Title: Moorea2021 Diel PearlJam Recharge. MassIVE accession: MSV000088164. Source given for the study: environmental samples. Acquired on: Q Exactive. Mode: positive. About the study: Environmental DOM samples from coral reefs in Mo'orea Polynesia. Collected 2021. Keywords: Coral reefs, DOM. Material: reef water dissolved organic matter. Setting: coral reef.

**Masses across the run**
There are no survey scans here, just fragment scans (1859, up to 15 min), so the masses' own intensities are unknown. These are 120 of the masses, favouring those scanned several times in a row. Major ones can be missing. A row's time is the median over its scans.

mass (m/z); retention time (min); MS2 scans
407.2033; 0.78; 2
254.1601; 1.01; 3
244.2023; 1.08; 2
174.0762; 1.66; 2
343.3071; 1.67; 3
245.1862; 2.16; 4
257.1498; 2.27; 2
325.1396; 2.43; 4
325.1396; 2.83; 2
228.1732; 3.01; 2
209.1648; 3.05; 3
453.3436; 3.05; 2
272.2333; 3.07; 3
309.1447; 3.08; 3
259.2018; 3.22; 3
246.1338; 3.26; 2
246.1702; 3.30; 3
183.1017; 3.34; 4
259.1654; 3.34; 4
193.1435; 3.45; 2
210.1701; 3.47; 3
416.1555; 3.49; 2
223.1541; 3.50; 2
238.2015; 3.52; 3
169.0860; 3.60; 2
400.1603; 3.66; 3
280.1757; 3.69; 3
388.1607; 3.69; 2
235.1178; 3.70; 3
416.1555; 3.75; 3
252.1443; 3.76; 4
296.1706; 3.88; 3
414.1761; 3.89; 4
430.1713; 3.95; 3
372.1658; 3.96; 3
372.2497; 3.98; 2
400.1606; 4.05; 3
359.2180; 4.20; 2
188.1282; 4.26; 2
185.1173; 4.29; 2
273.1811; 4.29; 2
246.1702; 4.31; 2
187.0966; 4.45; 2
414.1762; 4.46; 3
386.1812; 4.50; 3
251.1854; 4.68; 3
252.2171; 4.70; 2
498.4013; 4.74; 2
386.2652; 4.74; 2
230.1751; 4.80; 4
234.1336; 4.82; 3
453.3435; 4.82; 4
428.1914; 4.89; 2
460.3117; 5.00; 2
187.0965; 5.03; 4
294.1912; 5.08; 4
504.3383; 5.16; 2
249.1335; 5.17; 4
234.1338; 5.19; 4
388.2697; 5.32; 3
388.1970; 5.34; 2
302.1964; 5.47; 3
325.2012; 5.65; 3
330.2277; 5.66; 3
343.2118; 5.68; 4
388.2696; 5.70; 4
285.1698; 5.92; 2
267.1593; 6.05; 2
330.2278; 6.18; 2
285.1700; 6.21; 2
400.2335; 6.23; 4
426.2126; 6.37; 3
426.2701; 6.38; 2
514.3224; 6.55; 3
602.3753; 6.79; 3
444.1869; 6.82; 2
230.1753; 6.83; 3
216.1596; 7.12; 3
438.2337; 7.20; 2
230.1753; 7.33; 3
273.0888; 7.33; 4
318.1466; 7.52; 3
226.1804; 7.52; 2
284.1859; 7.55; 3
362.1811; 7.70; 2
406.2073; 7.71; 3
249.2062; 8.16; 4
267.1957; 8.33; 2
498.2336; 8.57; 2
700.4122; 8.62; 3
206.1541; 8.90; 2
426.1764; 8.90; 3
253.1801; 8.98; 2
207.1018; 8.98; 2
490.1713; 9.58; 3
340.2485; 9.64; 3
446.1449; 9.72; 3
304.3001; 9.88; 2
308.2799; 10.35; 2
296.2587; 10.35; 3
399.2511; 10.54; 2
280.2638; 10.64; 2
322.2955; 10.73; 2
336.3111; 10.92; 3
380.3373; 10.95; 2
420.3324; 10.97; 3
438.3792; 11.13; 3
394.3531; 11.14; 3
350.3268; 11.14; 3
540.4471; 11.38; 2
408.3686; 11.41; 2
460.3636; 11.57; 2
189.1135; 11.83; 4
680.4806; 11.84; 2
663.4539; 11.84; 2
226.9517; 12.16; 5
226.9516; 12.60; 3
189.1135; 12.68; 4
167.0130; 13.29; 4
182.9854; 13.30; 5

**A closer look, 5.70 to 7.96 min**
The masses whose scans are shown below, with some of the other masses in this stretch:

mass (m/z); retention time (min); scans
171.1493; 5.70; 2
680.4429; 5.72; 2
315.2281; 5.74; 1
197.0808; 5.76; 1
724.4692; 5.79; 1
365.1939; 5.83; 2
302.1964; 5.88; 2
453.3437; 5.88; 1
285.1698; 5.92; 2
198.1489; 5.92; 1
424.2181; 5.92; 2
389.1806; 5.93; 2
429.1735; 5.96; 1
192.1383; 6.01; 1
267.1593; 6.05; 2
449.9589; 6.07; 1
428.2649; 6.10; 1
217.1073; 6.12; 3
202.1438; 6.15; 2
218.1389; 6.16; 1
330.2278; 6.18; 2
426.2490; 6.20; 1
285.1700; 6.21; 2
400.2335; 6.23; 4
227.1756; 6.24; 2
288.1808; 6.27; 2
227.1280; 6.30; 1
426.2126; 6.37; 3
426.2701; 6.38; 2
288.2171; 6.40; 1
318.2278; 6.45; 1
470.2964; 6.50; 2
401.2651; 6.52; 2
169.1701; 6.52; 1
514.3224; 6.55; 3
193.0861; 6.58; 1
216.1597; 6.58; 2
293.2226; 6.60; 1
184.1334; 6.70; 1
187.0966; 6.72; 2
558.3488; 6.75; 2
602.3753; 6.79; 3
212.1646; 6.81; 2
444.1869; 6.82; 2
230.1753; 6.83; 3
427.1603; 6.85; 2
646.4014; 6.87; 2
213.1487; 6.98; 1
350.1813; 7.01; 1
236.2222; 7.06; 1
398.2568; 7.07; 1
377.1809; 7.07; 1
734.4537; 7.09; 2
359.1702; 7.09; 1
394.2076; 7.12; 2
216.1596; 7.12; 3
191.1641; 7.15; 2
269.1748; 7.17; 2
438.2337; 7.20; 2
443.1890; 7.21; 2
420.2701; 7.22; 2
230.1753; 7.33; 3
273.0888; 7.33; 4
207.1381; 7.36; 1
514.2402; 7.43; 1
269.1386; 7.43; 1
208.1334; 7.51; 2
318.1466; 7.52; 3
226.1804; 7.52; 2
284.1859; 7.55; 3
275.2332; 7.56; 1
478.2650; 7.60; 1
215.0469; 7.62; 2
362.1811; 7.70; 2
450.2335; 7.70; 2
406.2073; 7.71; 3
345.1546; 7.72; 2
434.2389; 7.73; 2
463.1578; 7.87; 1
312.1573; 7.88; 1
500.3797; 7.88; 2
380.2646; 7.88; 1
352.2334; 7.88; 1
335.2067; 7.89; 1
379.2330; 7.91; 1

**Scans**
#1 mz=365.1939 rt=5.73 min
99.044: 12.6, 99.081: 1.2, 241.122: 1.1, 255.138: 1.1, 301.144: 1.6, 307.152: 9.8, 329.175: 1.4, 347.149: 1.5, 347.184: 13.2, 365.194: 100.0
Ion C18H30NaO6+, likely [M+Na]+ of C18H30O6; structure open.
Peak formulas, by exact mass:
- 99.044 C5H7O2+
- 99.081 C6H11O+
- 241.122 C16H17O2+
- 255.138 C17H19O2+
- 307.152 C15H24NaO5+ (C3H6O lost)
- 347.184 C18H28NaO5+ (H2O lost)
- 365.194 precursor

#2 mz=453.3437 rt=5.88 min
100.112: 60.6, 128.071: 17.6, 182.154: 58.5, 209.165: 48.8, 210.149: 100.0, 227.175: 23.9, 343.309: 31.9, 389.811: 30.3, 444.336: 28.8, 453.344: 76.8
The ion is C24H45N4O4+. Class: Lactams.
Peak formulas, by exact mass:
- 100.112 C6H14N+
- 128.071 C6H10NO2+
- 182.154 C11H20NO+
- 209.165 C12H21N2O+
- 210.149 C12H20NO2+
- 227.175 C12H23N2O2+
- 453.344 precursor

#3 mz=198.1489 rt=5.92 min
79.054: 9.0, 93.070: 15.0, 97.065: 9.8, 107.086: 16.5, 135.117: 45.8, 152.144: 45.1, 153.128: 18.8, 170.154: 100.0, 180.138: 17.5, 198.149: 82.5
The ion is C11H20NO2+.
Peak formulas, by exact mass:
- 79.054 C6H7+
- 93.070 C7H9+
- 97.065 C6H9O+
- 107.086 C8H11+ (C3H9NO2 lost)
- 135.117 C10H15+ (CH5NO2 lost)
- 152.144 C10H18N+ (CH2O2 lost)
- 153.128 C10H17O+ (CH3NO lost)
- 170.154 C10H20NO+ (CO lost)
- 180.138 C11H18NO+ (H2O lost)
- 198.149 precursor

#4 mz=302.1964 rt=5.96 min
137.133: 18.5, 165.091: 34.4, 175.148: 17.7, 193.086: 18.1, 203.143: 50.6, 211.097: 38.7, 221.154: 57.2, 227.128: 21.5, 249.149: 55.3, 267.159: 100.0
Ion C15H28NO5+, likely [M+NH4]+ of C15H24O5; structure open.
Peak formulas, by exact mass:
- 137.133 C10H17+
- 165.091 C10H13O2+
- 175.148 C13H19+
- 203.143 C14H19O+
- 221.154 C14H21O2+
- 227.128 C12H19O4+ (C3H9NO lost)
- 249.149 C15H21O3+ (2 H2O + NH3 lost)
- 267.159 C15H23O4+ (H2O + NH3 lost)

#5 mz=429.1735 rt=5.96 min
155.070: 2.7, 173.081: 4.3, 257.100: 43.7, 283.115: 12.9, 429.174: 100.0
Tentatively O=C(O)CCCCC(=O)OCCOCCOCCOC(=O)CCCCC(=O)O or a related isomer (C18H30O10, [M+Na]+).
Peak formulas, by exact mass:
- 155.070 C8H11O3+
- 173.081 C8H13O4+
- 257.100 C10H18NaO6+
- 283.115 C12H20NaO6+
- 429.174 precursor
Structure candidates for C18H30O10 [M+Na]+, most likely first:
- O=C(O)CCCCC(=O)OCCOCCOCCOC(=O)CCCCC(=O)O: 38%
- other: 62%

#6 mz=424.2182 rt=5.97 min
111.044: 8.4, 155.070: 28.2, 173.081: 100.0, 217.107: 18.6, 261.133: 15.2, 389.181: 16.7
Elutes with scan 5, and together they fit one molecule, C18H30O10, as [M+Na]+ there and [M+NH4]+ here. So this ion is probably C18H34NO10+.
Peak formulas, by exact mass:
- 111.044 C6H7O2+
- 155.070 C8H11O3+
- 173.081 C8H13O4+
- 217.107 C10H17O5+
- 261.133 C12H21O6+
- 389.181 C18H29O9+ (H2O + NH3 lost)
Structure candidates for C18H30O10 [M+NH4]+, most likely first:
- O=C(O)CCCCC(=O)OCCOCCOCCOC(=O)CCCCC(=O)O: 30%
- O=C(CCCCC(=O)OCCOC(=O)CCCCC(=O)OCCO)OCCO: 5%
- O=C(O)CCCCC(=O)OCCOCCOC(=O)CCCCC(=O)OCCO (in silico): 3%
- other: 62%

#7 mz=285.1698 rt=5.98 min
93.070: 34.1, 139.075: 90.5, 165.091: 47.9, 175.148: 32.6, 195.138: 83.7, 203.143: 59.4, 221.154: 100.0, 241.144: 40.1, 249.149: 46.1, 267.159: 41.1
Appears at about the same time as scan 4, and the two masses fit one molecule, C15H24O5, as [M+NH4]+ there and [M+H]+ here. That would make the ion C15H25O5+.
Peak formulas, by exact mass:
- 93.070 C7H9+
- 139.075 C8H11O2+
- 165.091 C10H13O2+
- 175.148 C13H19+
- 195.138 C12H19O2+ (C3H6O3 lost)
- 203.143 C14H19O+
- 221.154 C14H21O2+ (CH2O2 + H2O lost)
- 241.144 C13H21O4+ (C2H4O lost)
- 249.149 C15H21O3+ (2 H2O lost)
- 267.159 C15H23O4+ (H2O lost)

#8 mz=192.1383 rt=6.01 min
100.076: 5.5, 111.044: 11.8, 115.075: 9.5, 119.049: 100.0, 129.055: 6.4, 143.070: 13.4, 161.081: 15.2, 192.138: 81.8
The ion is C12H18NO+. Class: Benzene and substituted derivatives.
Peak formulas, by exact mass:
- 100.076 C5H10NO+ (C7H8 lost)
- 119.049 C8H7O+ (C4H11N lost)
- 192.138 precursor

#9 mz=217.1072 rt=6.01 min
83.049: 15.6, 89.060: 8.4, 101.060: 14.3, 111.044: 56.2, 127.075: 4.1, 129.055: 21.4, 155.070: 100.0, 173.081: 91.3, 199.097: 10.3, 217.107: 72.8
The ion is C10H17O5+.
Peak formulas, by exact mass:
- 83.049 C5H7O+
- 89.060 C4H9O2+
- 101.060 C5H9O2+
- 111.044 C6H7O2+
- 127.075 C7H11O2+ (C3H6O3 lost)
- 129.055 C6H9O3+ (C4H8O2 lost)
- 155.070 C8H11O3+ (C2H6O2 lost)
- 173.081 C8H13O4+ (C2H4O lost)
- 199.097 C10H15O4+ (H2O lost)
- 217.107 precursor

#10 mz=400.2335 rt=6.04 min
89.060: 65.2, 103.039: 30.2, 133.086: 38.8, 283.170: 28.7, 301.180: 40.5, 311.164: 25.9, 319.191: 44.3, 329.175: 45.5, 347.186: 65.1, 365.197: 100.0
Ion C20H34NO7+, likely [M+NH4]+ of C20H30O7; structure open.
Peak formulas, by exact mass:
- 89.060 C4H9O2+
- 103.039 C4H7O3+
- 133.086 C6H13O3+
- 283.170 C19H23O2+
- 301.180 C19H25O3+
- 311.164 C20H23O3+
- 319.191 C19H27O4+
- 329.175 C20H25O4+
- 347.186 C20H27O5+ (2 H2O + NH3 lost)
- 365.197 C20H29O6+ (H2O + NH3 lost)

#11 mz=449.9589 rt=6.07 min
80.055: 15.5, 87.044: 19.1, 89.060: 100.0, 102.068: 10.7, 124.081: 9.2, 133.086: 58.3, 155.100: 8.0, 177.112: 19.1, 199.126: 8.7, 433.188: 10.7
Small ions: 133.086 C6H13O3+, 89.060 C4H9O2+, 87.044 C4H7O2+. Often a marker: 133.086 (polyethylene glycol unit), 89.060 (polyethylene glycol unit); isomers are possible.

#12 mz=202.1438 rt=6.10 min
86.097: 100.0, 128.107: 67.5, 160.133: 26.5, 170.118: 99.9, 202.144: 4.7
Ion C10H20NO3+, likely [M+H]+ of C10H19NO3; structure open. Class: Carboxylic acids and derivatives.
Peak formulas, by exact mass:
- 86.097 C5H12N+
- 128.107 C7H14NO+ (C3H6O2 lost)
- 160.133 C8H18NO2+ (C2H2O lost)
- 170.118 C9H16NO2+ (CH4O lost)
- 202.144 precursor

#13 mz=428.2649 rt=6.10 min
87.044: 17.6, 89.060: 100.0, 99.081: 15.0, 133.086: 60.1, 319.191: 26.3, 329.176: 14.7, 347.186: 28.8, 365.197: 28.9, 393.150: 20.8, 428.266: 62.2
Ion C22H38NO7+, likely [M+NH4]+ of C22H34O7; structure open.
Peak formulas, by exact mass:
- 87.044 C4H7O2+
- 89.060 C4H9O2+
- 99.081 C6H11O+
- 133.086 C6H13O3+
- 319.191 C19H27O4+
- 329.176 C20H25O4+
- 347.186 C20H27O5+
- 365.197 C20H29O6+
- 428.266 precursor

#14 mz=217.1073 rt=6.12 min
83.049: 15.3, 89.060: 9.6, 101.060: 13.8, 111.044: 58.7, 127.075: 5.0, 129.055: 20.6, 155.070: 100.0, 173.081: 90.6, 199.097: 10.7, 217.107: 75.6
The ion is C10H17O5+.
Peak formulas, by exact mass:
- 83.049 C5H7O+
- 89.060 C4H9O2+
- 101.060 C5H9O2+
- 111.044 C6H7O2+
- 127.075 C7H11O2+ (C3H6O3 lost)
- 129.055 C6H9O3+ (C4H8O2 lost)
- 155.070 C8H11O3+ (C2H6O2 lost)
- 173.081 C8H13O4+ (C2H4O lost)
- 199.097 C10H15O4+ (H2O lost)
- 217.107 precursor

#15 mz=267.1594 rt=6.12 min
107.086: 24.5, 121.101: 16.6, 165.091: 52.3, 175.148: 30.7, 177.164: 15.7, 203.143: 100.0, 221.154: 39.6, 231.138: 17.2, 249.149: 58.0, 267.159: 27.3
The ion is C15H23O4+.
Peak formulas, by exact mass:
- 107.086 C8H11+
- 121.101 C9H13+
- 165.091 C10H13O2+
- 175.148 C13H19+ (C2H4O4 lost)
- 177.164 C13H21+ (C2H2O4 lost)
- 203.143 C14H19O+ (CH2O2 + H2O lost)
- 221.154 C14H21O2+ (CH2O2 lost)
- 231.138 C15H19O2+ (2 H2O lost)
- 249.149 C15H21O3+ (H2O lost)
- 267.159 precursor

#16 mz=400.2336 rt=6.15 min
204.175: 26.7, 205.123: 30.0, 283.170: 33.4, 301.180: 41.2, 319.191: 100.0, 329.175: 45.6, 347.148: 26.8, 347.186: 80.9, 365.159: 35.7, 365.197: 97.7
The ion is C20H34NO7+.
Peak formulas, by exact mass:
- 204.175 C14H22N+
- 205.123 C13H17O2+
- 283.170 C19H23O2+
- 301.180 C19H25O3+
- 319.191 C19H27O4+
- 329.175 C20H25O4+
- 347.186 C20H27O5+ (2 H2O + NH3 lost)
- 365.197 C20H29O6+ (H2O + NH3 lost)

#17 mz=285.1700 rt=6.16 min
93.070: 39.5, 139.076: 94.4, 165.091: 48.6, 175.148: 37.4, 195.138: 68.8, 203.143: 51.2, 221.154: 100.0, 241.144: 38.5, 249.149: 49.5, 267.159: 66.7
The ion is C15H25O5+.
Peak formulas, by exact mass:
- 93.070 C7H9+
- 139.076 C8H11O2+
- 165.091 C10H13O2+
- 175.148 C13H19+
- 195.138 C12H19O2+ (C3H6O3 lost)
- 203.143 C14H19O+
- 221.154 C14H21O2+ (CH2O2 + H2O lost)
- 241.144 C13H21O4+ (C2H4O lost)
- 249.149 C15H21O3+ (2 H2O lost)
- 267.159 C15H23O4+ (H2O lost)

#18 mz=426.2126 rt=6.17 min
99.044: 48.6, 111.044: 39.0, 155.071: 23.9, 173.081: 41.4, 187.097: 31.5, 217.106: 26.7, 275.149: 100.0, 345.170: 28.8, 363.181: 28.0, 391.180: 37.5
Ion C21H32NO8+, likely [M+NH4]+ of C21H28O8; structure open.
Peak formulas, by exact mass:
- 99.044 C5H7O2+
- 111.044 C6H7O2+
- 155.071 C8H11O3+
- 173.081 C8H13O4+
- 187.097 C9H15O4+
- 217.106 C10H17O5+
- 275.149 C13H23O6+
- 345.170 C20H25O5+
- 363.181 C20H27O6+ (CH5NO2 lost)

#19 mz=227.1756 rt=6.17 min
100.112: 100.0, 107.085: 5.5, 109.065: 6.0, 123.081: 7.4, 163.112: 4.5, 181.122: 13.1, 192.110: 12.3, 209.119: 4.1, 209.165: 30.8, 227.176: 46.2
The ion is C12H23N2O2+.
Peak formulas, by exact mass:
- 100.112 C6H14N+
- 107.085 C8H11+
- 109.065 C7H9O+
- 123.081 C8H11O+
- 163.112 C11H15O+
- 181.122 C11H17O2+ (CH6N2 lost)
- 209.165 C12H21N2O+ (H2O lost)
- 227.176 precursor

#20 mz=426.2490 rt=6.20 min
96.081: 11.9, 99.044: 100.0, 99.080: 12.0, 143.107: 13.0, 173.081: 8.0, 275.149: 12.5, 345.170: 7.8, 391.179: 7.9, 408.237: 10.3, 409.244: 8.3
Ion formula probably C22H36NO7+.
Peak formulas, by exact mass:
- 99.044 C5H7O2+
- 99.080 C6H11O+
- 143.107 C8H15O2+
- 173.081 C8H13O4+
- 275.149 C13H23O6+
- 345.170 C20H25O5+
- 408.237 C22H34NO6+ (H2O lost)

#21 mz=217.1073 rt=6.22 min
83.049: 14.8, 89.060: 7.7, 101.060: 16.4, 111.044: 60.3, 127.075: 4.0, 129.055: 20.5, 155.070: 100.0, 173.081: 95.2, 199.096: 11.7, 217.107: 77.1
The ion is C10H17O5+.
Peak formulas, by exact mass:
- 83.049 C5H7O+
- 89.060 C4H9O2+
- 101.060 C5H9O2+
- 111.044 C6H7O2+
- 127.075 C7H11O2+ (C3H6O3 lost)
- 129.055 C6H9O3+ (C4H8O2 lost)
- 155.070 C8H11O3+ (C2H6O2 lost)
- 173.081 C8H13O4+ (C2H4O lost)
- 199.096 C10H15O4+ (H2O lost)
- 217.107 precursor

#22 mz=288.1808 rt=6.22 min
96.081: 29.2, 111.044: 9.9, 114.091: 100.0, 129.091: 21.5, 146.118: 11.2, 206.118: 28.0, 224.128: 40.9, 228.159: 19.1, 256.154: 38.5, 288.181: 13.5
Ion C14H26NO5+, likely [M+H]+ of C14H25NO5; structure open. Class: Fatty Acyls.
Peak formulas, by exact mass:
- 96.081 C6H10N+
- 111.044 C6H7O2+
- 114.091 C6H12NO+
- 129.091 C7H13O2+
- 146.118 C7H16NO2+
- 206.118 C12H16NO2+
- 224.128 C12H18NO3+
- 228.159 C12H22NO3+ (C2H4O2 lost)
- 256.154 C13H22NO4+ (CH4O lost)
- 288.181 precursor
Structure candidates for C14H25NO5 [M+H]+, most likely first:
- COC(=O)CCCCCNC(=O)CCCCCC(=O)O (in silico): 10%
- COC(=O)CCCCCNC(=O)CCCCC(=O)OC (in silico): 5%
- other: 85%

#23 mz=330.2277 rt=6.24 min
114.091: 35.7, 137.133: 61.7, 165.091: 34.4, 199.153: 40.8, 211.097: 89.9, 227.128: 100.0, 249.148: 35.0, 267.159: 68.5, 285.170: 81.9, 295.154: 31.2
The ion is C17H32NO5+.
Peak formulas, by exact mass:
- 137.133 C10H17+
- 165.091 C10H13O2+
- 227.128 C12H19O4+
- 249.148 C15H21O3+
- 267.159 C15H23O4+
- 285.170 C15H25O5+ (C2H7N lost)

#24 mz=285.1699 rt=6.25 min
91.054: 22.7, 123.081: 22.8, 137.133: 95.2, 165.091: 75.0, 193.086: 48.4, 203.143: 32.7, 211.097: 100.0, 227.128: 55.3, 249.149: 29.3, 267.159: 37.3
The ion is C15H25O5+.
Peak formulas, by exact mass:
- 91.054 C7H7+
- 123.081 C8H11O+
- 137.133 C10H17+
- 165.091 C10H13O2+
- 203.143 C14H19O+
- 211.097 C11H15O4+ (C4H10O lost)
- 227.128 C12H19O4+ (C3H6O lost)
- 249.149 C15H21O3+ (2 H2O lost)
- 267.159 C15H23O4+ (H2O lost)

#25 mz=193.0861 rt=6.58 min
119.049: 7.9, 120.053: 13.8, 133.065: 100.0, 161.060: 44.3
The ion is C11H13O3+.
Peak formulas, by exact mass:
- 119.049 C8H7O+ (C3H6O2 lost)
- 133.065 C9H9O+ (C2H4O2 lost)
- 161.060 C10H9O2+ (CH4O lost)

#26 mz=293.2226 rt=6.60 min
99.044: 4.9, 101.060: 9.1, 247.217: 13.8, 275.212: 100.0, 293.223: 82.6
The ion is C17H29N2O2+.
Peak formulas, by exact mass:
- 99.044 C5H7O2+
- 101.060 C5H9O2+
- 247.217 C16H27N2+ (CH2O2 lost)
- 275.212 C17H27N2O+ (H2O lost)
- 293.223 precursor

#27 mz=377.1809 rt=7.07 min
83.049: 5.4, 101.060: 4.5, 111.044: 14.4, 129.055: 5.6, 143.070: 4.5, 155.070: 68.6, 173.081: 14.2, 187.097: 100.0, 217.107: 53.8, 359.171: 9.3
The ion is C17H29O9+. Class: Carboxylic acids and derivatives.
Peak formulas, by exact mass:
- 83.049 C5H7O+
- 101.060 C5H9O2+
- 111.044 C6H7O2+
- 129.055 C6H9O3+
- 143.070 C7H11O3+
- 155.070 C8H11O3+
- 173.081 C8H13O4+
- 187.097 C9H15O4+
- 217.107 C10H17O5+
- 359.171 C17H27O8+ (H2O lost)

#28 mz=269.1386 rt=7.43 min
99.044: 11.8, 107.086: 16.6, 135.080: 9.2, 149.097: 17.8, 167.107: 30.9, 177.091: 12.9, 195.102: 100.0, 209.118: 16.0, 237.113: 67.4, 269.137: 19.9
Level 3: related to the [M+H]+ ion of Methyl jasmonate, CCC=CCC1C(=O)CCC1CC(=O)OC, with +CO2 (+43.9898 Da). Ion C14H21O5+, neutral C14H20O5. The formula is firmer than the structure.
Peak formulas, by exact mass:
- 99.044 C5H7O2+
- 107.086 C8H11+
- 149.097 C10H13O+
- 167.107 C10H15O2+
- 177.091 C11H13O2+ (C3H8O3 lost)
- 195.102 C11H15O3+ (C3H6O2 lost)
- 209.118 C12H17O3+ (C2H4O2 lost)
- 237.113 C13H17O4+ (CH4O lost)
- 269.137 precursor

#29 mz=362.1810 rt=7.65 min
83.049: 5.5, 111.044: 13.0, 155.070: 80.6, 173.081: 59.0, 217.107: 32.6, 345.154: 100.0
The ion is C16H28NO8+. Class: Carboxylic acids and derivatives.
Peak formulas, by exact mass:
- 83.049 C5H7O+
- 111.044 C6H7O2+
- 155.070 C8H11O3+
- 173.081 C8H13O4+
- 217.107 C10H17O5+
- 345.154 C16H25O8+ (NH3 lost)

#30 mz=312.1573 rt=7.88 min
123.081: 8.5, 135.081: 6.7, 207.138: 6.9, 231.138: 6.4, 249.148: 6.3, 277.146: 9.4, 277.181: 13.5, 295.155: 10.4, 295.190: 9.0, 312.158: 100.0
Ion formula probably C17H23NNaO3+.
Peak formulas, by exact mass:
- 123.081 C8H11O+
- 135.081 C9H11O+
- 207.138 C13H19O2+
- 231.138 C15H19O2+ (C2H4NNaO lost)
- 249.148 C15H21O3+ (C2H2NNa lost)
- 295.155 C17H22NNaO2+•
- 312.158 precursor

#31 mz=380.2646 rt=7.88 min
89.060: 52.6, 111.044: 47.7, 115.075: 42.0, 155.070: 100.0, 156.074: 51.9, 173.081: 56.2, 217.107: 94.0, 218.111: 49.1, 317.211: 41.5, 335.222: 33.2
The ion is C18H38NO7+. This scan alone may not settle the call. Some main peaks are unassigned, so the spectrum may be mixed.

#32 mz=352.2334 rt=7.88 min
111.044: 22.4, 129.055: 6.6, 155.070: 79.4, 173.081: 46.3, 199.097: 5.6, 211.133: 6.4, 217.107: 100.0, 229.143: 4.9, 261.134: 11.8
Ion C16H34NO7+, likely [M+NH4]+ of C16H30O7; structure open.
Peak formulas, by exact mass:
- 111.044 C6H7O2+
- 129.055 C6H9O3+
- 155.070 C8H11O3+
- 173.081 C8H13O4+

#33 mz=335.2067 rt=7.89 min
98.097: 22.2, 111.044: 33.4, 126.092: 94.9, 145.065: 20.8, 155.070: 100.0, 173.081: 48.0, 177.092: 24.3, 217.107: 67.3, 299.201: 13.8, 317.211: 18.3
Appears at about the same time as scan 32, and together they fit one molecule, C16H30O7, as [M+NH4]+ there and [M+H]+ here. The ion is then C16H31O7+.
Peak formulas, by exact mass:
- 111.044 C6H7O2+
- 145.065 C10H9O+
- 155.070 C8H11O3+
- 173.081 C8H13O4+
- 177.092 C11H13O2+
- 217.107 C10H17O5+

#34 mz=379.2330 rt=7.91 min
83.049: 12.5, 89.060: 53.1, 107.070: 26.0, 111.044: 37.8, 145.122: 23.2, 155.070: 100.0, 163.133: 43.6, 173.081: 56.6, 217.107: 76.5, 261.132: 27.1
Ion C18H35O8+, likely [M+H]+ of C18H34O8; structure open.
Peak formulas, by exact mass:
- 83.049 C5H7O+
- 89.060 C4H9O2+
- 107.070 C4H11O3+
- 111.044 C6H7O2+
- 145.122 C8H17O2+
- 155.070 C8H11O3+
- 163.133 C8H19O3+
- 173.081 C8H13O4+
- 217.107 C10H17O5+
Structure candidates for C18H34O8 [M+H]+, most likely first:
- CCCCOCCOCCOC(=O)CCCCC(=O)OCCOCCO (in silico): 17%
- CCCCOCCOCCOCCOCCOC(=O)CCCCC(=O)O: 4%
- other: 79%

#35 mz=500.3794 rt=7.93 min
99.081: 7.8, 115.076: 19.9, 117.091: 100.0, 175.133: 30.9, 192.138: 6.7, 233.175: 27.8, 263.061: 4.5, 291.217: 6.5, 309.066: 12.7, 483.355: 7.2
[M+NH4]+ of C24H50O9, probably PPG (8), CC(O)COC(C)COC(C)COC(C)COC(C)COC(C)COC(C)COC(C)CO.
Peak formulas, by exact mass:
- 99.081 C6H11O+
- 115.076 C6H11O2+
- 117.091 C6H13O2+
- 175.133 C9H19O3+
- 192.138 C12H18NO+
- 233.175 C12H25O4+
- 483.355 C24H51O9+ (NH3 lost)
Structure candidates for C24H50O9 [M+NH4]+, most likely first:
- PPG (8), CC(O)COC(C)COC(C)COC(C)COC(C)COC(C)COC(C)COC(C)CO: 76%
- OCCCOCCCOCCCOCCCOCCCOCCCOCCCOCCCO: 5%
- CC(O)COC(C)COC(C)COC(C)COCC(C)OCC(C)OCC(C)OCC(C)O: 4%
- other: 15%

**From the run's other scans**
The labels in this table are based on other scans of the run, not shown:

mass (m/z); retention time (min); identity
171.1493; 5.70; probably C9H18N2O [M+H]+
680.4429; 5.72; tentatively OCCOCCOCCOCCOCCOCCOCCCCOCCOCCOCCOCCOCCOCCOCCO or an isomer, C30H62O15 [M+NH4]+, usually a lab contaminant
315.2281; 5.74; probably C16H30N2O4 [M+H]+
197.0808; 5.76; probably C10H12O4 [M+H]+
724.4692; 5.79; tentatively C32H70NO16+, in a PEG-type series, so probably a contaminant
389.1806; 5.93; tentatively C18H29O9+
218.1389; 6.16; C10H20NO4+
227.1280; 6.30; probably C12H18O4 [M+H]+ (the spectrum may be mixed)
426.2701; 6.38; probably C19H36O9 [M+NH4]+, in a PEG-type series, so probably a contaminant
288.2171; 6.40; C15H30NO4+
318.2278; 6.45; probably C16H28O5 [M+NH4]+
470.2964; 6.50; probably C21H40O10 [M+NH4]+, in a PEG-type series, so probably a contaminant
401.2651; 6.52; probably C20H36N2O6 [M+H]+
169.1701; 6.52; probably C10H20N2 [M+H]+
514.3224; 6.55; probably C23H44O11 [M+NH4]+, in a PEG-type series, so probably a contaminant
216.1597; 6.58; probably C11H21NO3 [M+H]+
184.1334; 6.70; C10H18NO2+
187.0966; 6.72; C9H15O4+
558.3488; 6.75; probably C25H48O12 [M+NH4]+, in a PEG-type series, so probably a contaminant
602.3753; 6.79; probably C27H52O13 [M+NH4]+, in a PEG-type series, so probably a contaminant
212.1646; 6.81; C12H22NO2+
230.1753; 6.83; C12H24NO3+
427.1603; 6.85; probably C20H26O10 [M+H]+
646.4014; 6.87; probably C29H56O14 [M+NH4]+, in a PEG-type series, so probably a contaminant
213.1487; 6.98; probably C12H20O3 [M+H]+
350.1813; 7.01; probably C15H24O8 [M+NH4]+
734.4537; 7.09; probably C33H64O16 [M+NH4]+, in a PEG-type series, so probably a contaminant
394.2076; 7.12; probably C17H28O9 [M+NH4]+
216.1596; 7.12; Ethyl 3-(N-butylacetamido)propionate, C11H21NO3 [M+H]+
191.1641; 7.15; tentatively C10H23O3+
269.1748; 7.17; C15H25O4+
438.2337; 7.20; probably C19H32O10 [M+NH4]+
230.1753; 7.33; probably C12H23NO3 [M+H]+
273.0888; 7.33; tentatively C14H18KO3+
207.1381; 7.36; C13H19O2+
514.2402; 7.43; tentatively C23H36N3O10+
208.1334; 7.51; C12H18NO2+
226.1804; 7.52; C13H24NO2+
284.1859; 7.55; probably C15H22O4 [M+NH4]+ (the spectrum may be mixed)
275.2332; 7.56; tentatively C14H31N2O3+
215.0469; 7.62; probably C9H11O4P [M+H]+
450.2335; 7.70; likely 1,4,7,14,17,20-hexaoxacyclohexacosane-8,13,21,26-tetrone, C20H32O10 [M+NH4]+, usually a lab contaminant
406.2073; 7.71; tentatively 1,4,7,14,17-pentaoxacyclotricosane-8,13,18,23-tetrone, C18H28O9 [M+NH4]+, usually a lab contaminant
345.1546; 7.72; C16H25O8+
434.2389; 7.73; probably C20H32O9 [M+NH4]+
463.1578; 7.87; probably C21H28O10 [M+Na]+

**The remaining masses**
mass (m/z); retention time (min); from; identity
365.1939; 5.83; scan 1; probably C18H30O6 [M+Na]+
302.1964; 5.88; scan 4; probably C15H24O5 [M+NH4]+
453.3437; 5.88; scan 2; C24H45N4O4+
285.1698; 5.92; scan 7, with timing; probably [M+H]+ of the molecule that gives 302.1964 (C15H24O5)
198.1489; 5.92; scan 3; C11H20NO2+
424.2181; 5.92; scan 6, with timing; probably [M+NH4]+ of the molecule that gives 429.1735 (tentatively O=C(O)CCCCC(=O)OCCOCCOCCOC(=O)CCCCC(=O)O or an isomer), usually a lab contaminant
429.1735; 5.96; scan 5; tentatively O=C(O)CCCCC(=O)OCCOCCOCCOC(=O)CCCCC(=O)O or an isomer, C18H30O10 [M+Na]+, usually a lab contaminant
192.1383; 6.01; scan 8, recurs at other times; C12H18NO+ (perhaps background, or a peak's tail)
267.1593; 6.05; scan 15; C15H23O4+
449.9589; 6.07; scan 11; no label
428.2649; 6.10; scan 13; probably C22H34O7 [M+NH4]+
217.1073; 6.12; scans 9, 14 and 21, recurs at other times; C10H17O5+ (perhaps background, or a peak's tail)
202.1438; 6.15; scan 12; probably C10H19NO3 [M+H]+
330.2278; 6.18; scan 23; C17H32NO5+
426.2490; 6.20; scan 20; tentatively C22H36NO7+
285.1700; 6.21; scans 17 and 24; C15H25O5+
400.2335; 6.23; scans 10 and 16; probably C20H30O7 [M+NH4]+
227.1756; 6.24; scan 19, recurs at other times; C12H23N2O2+ (perhaps background, or a peak's tail)
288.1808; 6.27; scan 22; probably C14H25NO5 [M+H]+
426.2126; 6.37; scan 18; probably C21H28O8 [M+NH4]+
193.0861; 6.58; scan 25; C11H13O3+
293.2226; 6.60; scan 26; C17H29N2O2+
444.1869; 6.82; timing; probably [M+NH4]+ of the molecule that gives 427.1603 (C20H26O10)
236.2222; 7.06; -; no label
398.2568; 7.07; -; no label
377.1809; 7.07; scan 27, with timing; probably [M+H]+ of the molecule that gives 394.2076 (C17H28O9)
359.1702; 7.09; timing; probably [M+H-H2O]+ of the molecule that gives 394.2076 (C17H28O9)
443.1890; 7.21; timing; probably [M+Na]+ of the molecule that gives 438.2337 (C19H32O10)
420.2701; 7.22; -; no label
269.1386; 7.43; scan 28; probably C14H20O5 [M+H]+
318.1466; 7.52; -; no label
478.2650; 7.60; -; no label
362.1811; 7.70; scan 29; C16H28NO8+
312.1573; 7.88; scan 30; tentatively C17H23NNaO3+
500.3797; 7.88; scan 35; likely PPG (8), C24H50O9 [M+NH4]+, usually a lab contaminant
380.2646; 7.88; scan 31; probably C18H38NO7+ (the spectrum may be mixed)
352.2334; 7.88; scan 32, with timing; probably [M+NH4]+ of the molecule that gives 335.2067 (C16H30O7)
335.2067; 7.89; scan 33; probably C16H30O7 [M+H]+
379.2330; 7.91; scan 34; probably C18H34O8 [M+H]+

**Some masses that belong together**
- At 5.88 min, 2 masses probably come from one molecule, C15H24O5: 302.1964 [M+NH4]+ and 285.1698 [M+H]+.
- At 5.96 min, 2 masses probably come from one molecule, tentatively O=C(O)CCCCC(=O)OCCOCCOCCOC(=O)CCCCC(=O)O or an isomer (C18H30O10), usually a lab contaminant: 429.1735 [M+Na]+ and 424.2181 [M+NH4]+.
- At 6.85 min, 2 masses probably come from one molecule, C20H26O10: 427.1603 [M+H]+ and 444.1869 [M+NH4]+.
- At 7.12 min, 3 masses probably come from one molecule, C17H28O9: 394.2076 [M+NH4]+, 377.1809 [M+H]+ and 359.1702 [M+H-H2O]+.
- At 7.20 min, 2 masses probably come from one molecule, C19H32O10: 438.2337 [M+NH4]+ and 443.1890 [M+Na]+.
- At 7.89 min, 2 masses probably come from one molecule, C16H30O7: 335.2067 [M+H]+ and 352.2334 [M+NH4]+.